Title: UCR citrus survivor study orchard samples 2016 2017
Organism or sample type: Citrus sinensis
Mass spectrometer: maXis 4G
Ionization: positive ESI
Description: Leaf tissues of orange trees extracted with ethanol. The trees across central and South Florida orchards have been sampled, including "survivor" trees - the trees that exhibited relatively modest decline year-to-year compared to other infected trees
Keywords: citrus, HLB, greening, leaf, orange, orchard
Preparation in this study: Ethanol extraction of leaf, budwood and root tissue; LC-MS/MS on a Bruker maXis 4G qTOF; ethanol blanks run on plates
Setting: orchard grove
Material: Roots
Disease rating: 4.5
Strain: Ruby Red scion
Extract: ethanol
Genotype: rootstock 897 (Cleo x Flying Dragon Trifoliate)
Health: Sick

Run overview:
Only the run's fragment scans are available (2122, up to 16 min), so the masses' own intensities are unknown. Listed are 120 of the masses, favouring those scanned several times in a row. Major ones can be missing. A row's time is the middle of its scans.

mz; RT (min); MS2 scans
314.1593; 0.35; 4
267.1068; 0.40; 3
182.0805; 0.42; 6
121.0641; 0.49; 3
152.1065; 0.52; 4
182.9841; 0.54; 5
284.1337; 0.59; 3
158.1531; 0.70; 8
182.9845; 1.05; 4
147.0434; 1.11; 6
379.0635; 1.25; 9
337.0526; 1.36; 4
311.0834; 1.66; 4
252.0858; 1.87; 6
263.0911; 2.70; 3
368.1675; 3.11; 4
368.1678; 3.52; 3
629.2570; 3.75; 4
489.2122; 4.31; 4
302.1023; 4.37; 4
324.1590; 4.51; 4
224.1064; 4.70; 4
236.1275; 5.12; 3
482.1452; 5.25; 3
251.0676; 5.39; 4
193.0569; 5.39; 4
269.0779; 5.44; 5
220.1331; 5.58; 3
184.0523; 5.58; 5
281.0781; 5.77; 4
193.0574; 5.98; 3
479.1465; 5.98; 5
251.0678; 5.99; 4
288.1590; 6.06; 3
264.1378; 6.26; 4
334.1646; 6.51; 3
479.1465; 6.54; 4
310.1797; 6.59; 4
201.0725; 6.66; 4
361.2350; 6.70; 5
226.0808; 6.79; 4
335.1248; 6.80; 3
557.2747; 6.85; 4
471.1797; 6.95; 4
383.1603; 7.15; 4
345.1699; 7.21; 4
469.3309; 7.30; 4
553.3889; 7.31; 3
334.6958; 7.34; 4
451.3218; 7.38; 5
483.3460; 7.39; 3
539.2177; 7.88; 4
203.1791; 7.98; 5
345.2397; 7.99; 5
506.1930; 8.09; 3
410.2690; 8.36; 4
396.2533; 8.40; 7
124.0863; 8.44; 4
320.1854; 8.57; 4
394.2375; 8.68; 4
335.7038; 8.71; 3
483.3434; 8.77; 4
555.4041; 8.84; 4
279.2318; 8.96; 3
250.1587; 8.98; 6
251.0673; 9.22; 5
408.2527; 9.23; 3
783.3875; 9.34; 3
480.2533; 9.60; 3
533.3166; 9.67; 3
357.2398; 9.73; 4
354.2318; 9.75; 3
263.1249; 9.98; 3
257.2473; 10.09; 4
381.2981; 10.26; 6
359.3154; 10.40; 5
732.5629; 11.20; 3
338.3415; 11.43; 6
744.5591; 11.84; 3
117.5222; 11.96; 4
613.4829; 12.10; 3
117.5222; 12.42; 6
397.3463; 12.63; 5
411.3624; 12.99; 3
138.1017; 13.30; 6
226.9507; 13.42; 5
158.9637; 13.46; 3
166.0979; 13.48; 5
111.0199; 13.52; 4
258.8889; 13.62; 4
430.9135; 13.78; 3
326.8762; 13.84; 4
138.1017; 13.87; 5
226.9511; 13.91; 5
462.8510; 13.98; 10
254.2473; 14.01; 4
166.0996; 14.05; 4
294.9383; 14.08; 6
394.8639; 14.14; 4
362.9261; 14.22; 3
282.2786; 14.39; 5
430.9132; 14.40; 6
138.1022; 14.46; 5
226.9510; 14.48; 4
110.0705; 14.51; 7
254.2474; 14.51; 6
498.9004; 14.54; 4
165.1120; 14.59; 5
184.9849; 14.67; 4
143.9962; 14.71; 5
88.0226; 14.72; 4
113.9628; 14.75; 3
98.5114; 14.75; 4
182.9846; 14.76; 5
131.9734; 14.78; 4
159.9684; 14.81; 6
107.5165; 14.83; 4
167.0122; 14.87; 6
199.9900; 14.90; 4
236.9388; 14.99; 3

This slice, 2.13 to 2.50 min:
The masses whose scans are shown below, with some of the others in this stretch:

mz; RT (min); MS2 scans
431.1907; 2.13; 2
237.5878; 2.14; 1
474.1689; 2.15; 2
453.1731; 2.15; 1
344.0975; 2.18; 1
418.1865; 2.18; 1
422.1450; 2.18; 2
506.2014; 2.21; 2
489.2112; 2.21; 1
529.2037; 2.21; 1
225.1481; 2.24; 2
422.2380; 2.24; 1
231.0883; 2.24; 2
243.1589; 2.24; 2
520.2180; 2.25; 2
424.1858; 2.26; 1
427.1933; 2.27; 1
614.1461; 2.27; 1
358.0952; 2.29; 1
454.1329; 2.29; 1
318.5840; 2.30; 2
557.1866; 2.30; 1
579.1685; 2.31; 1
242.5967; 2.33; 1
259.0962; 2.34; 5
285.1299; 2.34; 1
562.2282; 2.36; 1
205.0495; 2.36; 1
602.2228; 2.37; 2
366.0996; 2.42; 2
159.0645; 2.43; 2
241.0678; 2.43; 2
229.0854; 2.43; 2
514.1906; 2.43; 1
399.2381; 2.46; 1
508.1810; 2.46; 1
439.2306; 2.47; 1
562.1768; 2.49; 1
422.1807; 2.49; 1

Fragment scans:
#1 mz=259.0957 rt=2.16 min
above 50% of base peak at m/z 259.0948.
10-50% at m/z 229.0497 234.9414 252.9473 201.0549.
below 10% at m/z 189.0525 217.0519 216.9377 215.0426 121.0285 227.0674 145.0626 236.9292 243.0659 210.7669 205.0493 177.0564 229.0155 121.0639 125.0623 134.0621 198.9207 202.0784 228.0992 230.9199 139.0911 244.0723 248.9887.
Best ion formula, uncertain: C15H15O4+.
Candidates for C15H14O4 [M+H]+, with the chance of each:
  5-Methoxyseselin, COc1cc2c(c3oc(=O)ccc13)C=CC(C)(C)O2 10%
  Xanthoxyletin, COc1c2c(cc3oc(=O)ccc13)OC(C)(C)C=C2 9%
  Alloxanthoxyletin, COc1cc2oc(=O)ccc2c2c1C=CC(C)(C)O2 5%
  something else 76%
Peak assignments:
  121.0285 C7H5O2+
  121.0639 C8H9O+
  189.0525 C11H9O3+ loss of C4H6O
  201.0549 C12H9O3+ loss of C3H6O
  205.0493 C11H9O4+ loss of C4H6
  227.0674 C14H11O3+ loss of CH4O
  229.0497 C13H9O4+ loss of C2H6
  243.0659 C14H11O4+ loss of CH4
  259.0948 precursor

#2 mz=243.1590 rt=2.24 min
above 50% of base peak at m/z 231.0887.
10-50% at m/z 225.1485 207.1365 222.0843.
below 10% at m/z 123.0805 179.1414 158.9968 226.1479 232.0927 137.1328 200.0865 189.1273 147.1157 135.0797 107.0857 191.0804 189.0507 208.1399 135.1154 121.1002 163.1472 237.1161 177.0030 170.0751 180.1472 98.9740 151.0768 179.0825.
Ion C13H23O4+, likely [M+H]+ of C13H22O4; structure open. Much of the strong signal is not assigned to this ion.

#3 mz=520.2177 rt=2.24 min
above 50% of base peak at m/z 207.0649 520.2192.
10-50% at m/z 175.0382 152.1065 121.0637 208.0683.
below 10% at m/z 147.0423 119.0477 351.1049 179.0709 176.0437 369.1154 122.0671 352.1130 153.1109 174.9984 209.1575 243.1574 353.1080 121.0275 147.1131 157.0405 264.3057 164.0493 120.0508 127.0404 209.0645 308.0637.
Ion C26H34NO10+, likely [M+H]+ of C26H33NO10; structure open.
Candidates for C26H33NO10 [M+H]+, with the chance of each:
  CNCCc1ccc(OC2OC(COC(=O)C=Cc3cc(OC)c(O)c(OC)c3)C(O)C(O)C2O)cc1 (in silico) 21%
  something else 79%
Peak assignments:
  119.0477 C8H7O+
  121.0637 C8H9O+
  147.0423 C9H7O2+
  152.1065 C9H14NO+
  175.0382 C10H7O3+
  207.0649 C11H11O4+
  351.1049 C17H19O8+
  520.2192 precursor

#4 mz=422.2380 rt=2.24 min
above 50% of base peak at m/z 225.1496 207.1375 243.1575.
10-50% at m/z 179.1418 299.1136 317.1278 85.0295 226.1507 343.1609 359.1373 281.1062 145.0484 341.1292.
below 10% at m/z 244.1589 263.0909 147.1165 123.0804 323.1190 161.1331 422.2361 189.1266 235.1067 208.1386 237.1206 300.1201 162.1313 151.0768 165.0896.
Composition C19H36NO9+; not identified further.
Peak assignments:
  123.0804 C8H11O+
  145.0484 C6H9O4+
  147.1165 C11H15+
  161.1331 C12H17+
  165.0896 C10H13O2+
  179.1418 C12H19O+
  189.1266 C13H17O+
  207.1375 C13H19O2+
  243.1575 C13H23O4+
  422.2361 precursor

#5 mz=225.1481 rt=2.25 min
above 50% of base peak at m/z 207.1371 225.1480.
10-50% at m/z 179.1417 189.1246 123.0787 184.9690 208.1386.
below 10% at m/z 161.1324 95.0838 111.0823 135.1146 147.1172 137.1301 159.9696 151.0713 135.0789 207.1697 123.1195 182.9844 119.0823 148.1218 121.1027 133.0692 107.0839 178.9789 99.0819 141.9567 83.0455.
Elutes with scan 2, and together they fit one molecule, C13H22O4, as [M+H]+ there and [M+H-H2O]+ here. The ion is then C13H21O3+.
Candidates for C13H20O3 [M+H]+, with the chance of each:
  Cadopherone D, CCC(C)C1=C2C(=O)OCC2C(C)C(C)O1 18%
  CC(=O)C=CC12OC1(C)CC(O)CC2(C)C 9%
  Cadopherone A, CCC(C)C1=C2C(=O)OC(C)C(C)C2CO1 9%
  something else 64%
Peak assignments:
  95.0838 C7H11+
  123.0787 C8H11O+
  135.0789 C9H11O+ loss of C4H10O2
  147.1172 C11H15+ loss of C2H6O3
  161.1324 C12H17+ loss of CH2O2 + H2O
  179.1417 C12H19O+ loss of CH2O2
  207.1371 C13H19O2+ loss of H2O
  225.1480 precursor

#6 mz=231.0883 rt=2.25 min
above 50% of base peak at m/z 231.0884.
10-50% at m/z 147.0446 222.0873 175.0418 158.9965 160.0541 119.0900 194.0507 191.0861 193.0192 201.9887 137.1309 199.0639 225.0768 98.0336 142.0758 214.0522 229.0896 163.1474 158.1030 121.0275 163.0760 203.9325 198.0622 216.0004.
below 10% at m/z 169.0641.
Fragments with one fitting formula: 98.0336 C3H4N3O+.

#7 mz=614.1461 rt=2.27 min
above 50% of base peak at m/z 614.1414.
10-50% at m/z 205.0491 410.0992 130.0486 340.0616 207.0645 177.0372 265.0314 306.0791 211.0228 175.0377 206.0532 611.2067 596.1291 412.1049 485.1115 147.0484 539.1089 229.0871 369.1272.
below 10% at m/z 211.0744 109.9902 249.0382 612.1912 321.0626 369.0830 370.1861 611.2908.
Formula candidates: C24H28N3O16+ 0.37. Precursor loses H2O to 596.1291, C2H5NO2 to 539.1089.

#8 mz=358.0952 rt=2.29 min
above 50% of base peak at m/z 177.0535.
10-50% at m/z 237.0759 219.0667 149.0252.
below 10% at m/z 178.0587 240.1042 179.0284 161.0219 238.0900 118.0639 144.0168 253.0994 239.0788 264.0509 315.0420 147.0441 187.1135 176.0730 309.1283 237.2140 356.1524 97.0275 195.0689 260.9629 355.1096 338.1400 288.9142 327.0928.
Best ion formula, uncertain: C15H20NO7S+.
Peak assignments:
  97.0275 C5H5O2+
  118.0639 C8H8N+
  147.0441 C9H7O2+
  149.0252 C5H9O3S+
  161.0219 C9H5O3+
  176.0730 C7H14NO2S+
  177.0535 C10H9O3+
  195.0689 C7H15O4S+
  219.0667 C9H15O4S+
  240.1042 C12H18NO2S+

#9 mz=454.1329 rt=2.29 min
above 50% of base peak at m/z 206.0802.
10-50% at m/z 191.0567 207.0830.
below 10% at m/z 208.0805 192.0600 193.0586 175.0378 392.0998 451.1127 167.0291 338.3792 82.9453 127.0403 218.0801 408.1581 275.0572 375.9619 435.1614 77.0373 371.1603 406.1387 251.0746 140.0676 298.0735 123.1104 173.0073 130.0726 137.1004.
Best ion formula, uncertain: C20H24NO11+.
Peak assignments:
  206.0802 C11H12NO3+

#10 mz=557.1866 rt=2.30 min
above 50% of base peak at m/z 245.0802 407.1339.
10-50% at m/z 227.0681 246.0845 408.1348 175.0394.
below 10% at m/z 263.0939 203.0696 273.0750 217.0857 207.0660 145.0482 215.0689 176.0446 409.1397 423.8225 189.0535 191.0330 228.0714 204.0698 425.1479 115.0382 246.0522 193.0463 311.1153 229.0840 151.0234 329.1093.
Ion C25H33O14+, likely [M+H]+ of C25H32O14; structure open. Class: Coumarins and derivatives.
Candidates for C25H32O14 [M+H]+, with the chance of each:
  CC1(C)Oc2ccc3ccc(=O)oc3c2C(OC2OCC(O)C(O)C2O)C1OC1OC(CO)C(O)C(O)C1O (in silico) 9%
  CC1(C)Oc2ccc3ccc(=O)oc3c2C(O)C1OC1OC(COC2OCC(O)(CO)C2O)C(O)C(O)C1O 7%
  CC(C)(OC1OC(COC2OCC(O)(CO)C2O)C(O)C(O)C1O)C1Oc2ccc3ccc(=O)oc3c2C1O 5%
  something else 79%
Peak assignments:
  175.0394 C10H7O3+
  203.0696 C12H11O3+
  207.0660 C11H11O4+
  217.0857 C13H13O3+
  227.0681 C14H11O3+
  245.0802 C14H13O4+
  273.0750 C15H13O5+

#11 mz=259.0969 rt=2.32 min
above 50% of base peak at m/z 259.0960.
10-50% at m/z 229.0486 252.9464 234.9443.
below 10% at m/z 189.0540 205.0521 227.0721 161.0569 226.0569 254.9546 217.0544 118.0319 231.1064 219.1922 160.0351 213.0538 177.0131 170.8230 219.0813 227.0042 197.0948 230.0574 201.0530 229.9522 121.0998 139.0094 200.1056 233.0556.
Best ion formula, uncertain: C15H15O4+.

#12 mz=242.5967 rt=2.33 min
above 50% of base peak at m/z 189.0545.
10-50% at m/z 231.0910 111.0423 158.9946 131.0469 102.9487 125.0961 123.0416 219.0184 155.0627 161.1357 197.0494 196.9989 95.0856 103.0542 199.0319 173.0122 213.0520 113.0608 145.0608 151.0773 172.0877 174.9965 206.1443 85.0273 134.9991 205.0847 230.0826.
Unknown.

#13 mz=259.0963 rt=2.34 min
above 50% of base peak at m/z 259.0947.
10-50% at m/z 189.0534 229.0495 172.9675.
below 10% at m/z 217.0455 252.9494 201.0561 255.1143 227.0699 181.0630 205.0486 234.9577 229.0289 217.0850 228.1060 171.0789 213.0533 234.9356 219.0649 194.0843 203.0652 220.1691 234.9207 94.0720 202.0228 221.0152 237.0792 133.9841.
Composition C15H15O4+; not identified further.

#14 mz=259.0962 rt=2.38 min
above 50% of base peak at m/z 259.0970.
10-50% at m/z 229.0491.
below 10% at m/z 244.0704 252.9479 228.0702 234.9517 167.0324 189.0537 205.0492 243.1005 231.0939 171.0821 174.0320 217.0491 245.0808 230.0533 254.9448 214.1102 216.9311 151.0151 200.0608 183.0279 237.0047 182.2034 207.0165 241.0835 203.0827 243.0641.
Composition C15H15O4+; not identified further.

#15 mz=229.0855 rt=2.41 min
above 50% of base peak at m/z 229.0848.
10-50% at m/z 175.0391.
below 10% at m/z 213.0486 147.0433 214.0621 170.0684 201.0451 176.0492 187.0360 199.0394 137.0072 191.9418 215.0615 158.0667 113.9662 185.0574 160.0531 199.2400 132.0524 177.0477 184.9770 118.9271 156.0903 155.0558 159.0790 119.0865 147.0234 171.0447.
Composition C14H13O3+; not identified further.

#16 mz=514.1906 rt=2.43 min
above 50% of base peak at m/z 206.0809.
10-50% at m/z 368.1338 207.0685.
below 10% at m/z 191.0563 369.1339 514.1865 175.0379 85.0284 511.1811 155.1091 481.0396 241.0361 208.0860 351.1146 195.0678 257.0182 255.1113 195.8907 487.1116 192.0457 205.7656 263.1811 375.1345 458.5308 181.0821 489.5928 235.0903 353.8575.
Ion C23H32NO12+, likely [M+H]+ of C23H31NO12; structure open. Class: Quinolines and derivatives.
Candidates for C23H31NO12 [M+H]+, with the chance of each:
  COc1cc(=O)n(C)c2c(OC3OC(COC4OC(C)C(O)C(O)C4O)C(O)C(O)C3O)cccc12 (in silico) 14%
  something else 86%
Peak assignments:
  206.0809 C11H12NO3+
  368.1338 C17H22NO8+
  369.1339 C21H21O6+
  514.1865 precursor

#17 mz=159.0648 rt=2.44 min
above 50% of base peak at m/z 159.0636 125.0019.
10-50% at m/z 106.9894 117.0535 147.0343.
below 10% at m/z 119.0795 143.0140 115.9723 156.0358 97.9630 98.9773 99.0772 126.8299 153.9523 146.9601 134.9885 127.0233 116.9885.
Best ion formula, uncertain: C7H11O4+.

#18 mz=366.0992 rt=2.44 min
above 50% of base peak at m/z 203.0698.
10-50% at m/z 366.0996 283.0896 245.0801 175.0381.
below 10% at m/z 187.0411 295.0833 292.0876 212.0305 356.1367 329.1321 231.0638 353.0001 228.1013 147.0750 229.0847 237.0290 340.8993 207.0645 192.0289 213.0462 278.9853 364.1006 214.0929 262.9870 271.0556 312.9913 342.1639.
Composition C17H20NO6S+; not identified further. Class: Coumarins and derivatives. This scan alone may not settle the call.
Peak assignments:
  175.0381 C10H7O3+
  187.0411 C8H11O3S+
  192.0289 C9H6NO4+
  203.0698 C12H11O3+
  207.0645 C11H11O4+
  228.1013 C14H14NO2+
  229.0847 C14H13O3+
  231.0638 C13H11O4+
  245.0801 C14H13O4+
  366.0996 precursor

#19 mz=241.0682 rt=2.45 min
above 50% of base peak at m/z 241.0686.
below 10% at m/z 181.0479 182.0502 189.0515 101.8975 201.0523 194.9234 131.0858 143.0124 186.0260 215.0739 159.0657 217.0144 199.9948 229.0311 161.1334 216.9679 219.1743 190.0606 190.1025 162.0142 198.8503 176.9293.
Best ion formula, uncertain: C9H14NaO6+.

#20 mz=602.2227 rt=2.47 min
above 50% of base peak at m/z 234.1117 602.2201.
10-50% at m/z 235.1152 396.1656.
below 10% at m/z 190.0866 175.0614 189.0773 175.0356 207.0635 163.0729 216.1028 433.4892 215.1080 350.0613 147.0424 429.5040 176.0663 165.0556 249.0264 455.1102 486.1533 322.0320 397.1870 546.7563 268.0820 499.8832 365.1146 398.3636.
Best ion formula, uncertain: C30H36NO12+.
Peak assignments:
  190.0866 C11H12NO2+
  207.0635 C11H11O4+
  234.1117 C13H16NO3+
  396.1656 C19H26NO8+
  602.2201 precursor

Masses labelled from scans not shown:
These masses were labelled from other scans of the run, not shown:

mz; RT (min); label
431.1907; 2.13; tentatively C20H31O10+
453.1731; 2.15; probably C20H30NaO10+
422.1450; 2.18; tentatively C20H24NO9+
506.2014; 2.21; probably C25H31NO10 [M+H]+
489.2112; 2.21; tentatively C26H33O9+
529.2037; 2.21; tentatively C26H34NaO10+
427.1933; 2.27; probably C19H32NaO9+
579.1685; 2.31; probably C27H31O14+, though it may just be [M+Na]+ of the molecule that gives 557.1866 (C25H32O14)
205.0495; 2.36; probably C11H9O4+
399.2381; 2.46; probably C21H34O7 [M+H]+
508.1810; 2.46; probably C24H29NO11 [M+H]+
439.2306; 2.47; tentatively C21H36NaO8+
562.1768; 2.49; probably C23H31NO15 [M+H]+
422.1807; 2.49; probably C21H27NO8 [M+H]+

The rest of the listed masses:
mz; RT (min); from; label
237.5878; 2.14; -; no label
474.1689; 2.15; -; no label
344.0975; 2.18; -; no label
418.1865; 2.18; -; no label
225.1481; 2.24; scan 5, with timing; probably [M+H-H2O]+ of the molecule that gives 243.1589 (C13H22O4)
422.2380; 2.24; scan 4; C19H36NO9+
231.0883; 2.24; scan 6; no label
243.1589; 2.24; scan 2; probably C13H22O4 [M+H]+ (the spectrum may be mixed)
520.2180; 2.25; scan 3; probably C26H33NO10 [M+H]+
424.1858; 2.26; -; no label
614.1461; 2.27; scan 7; no label
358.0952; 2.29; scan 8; tentatively C15H20NO7S+
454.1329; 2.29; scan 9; tentatively C20H24NO11+
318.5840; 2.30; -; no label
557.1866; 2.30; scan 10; probably C25H32O14 [M+H]+
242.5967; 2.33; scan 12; no label
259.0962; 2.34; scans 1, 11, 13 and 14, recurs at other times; tentatively C15H15O4+ (perhaps background, or a peak's tail)
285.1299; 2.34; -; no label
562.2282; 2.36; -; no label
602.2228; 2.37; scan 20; tentatively C30H36NO12+
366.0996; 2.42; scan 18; probably C17H20NO6S+
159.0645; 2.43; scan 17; tentatively C7H11O4+
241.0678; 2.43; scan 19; tentatively C9H14NaO6+
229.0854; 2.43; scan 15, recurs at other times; probably C14H13O3+ (perhaps background, or a peak's tail)
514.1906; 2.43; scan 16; probably C23H31NO12 [M+H]+

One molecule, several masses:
- At 2.24 min, 2 masses probably come from one molecule, C13H22O4: 243.1589 [M+H]+ and 225.1481 [M+H-H2O]+.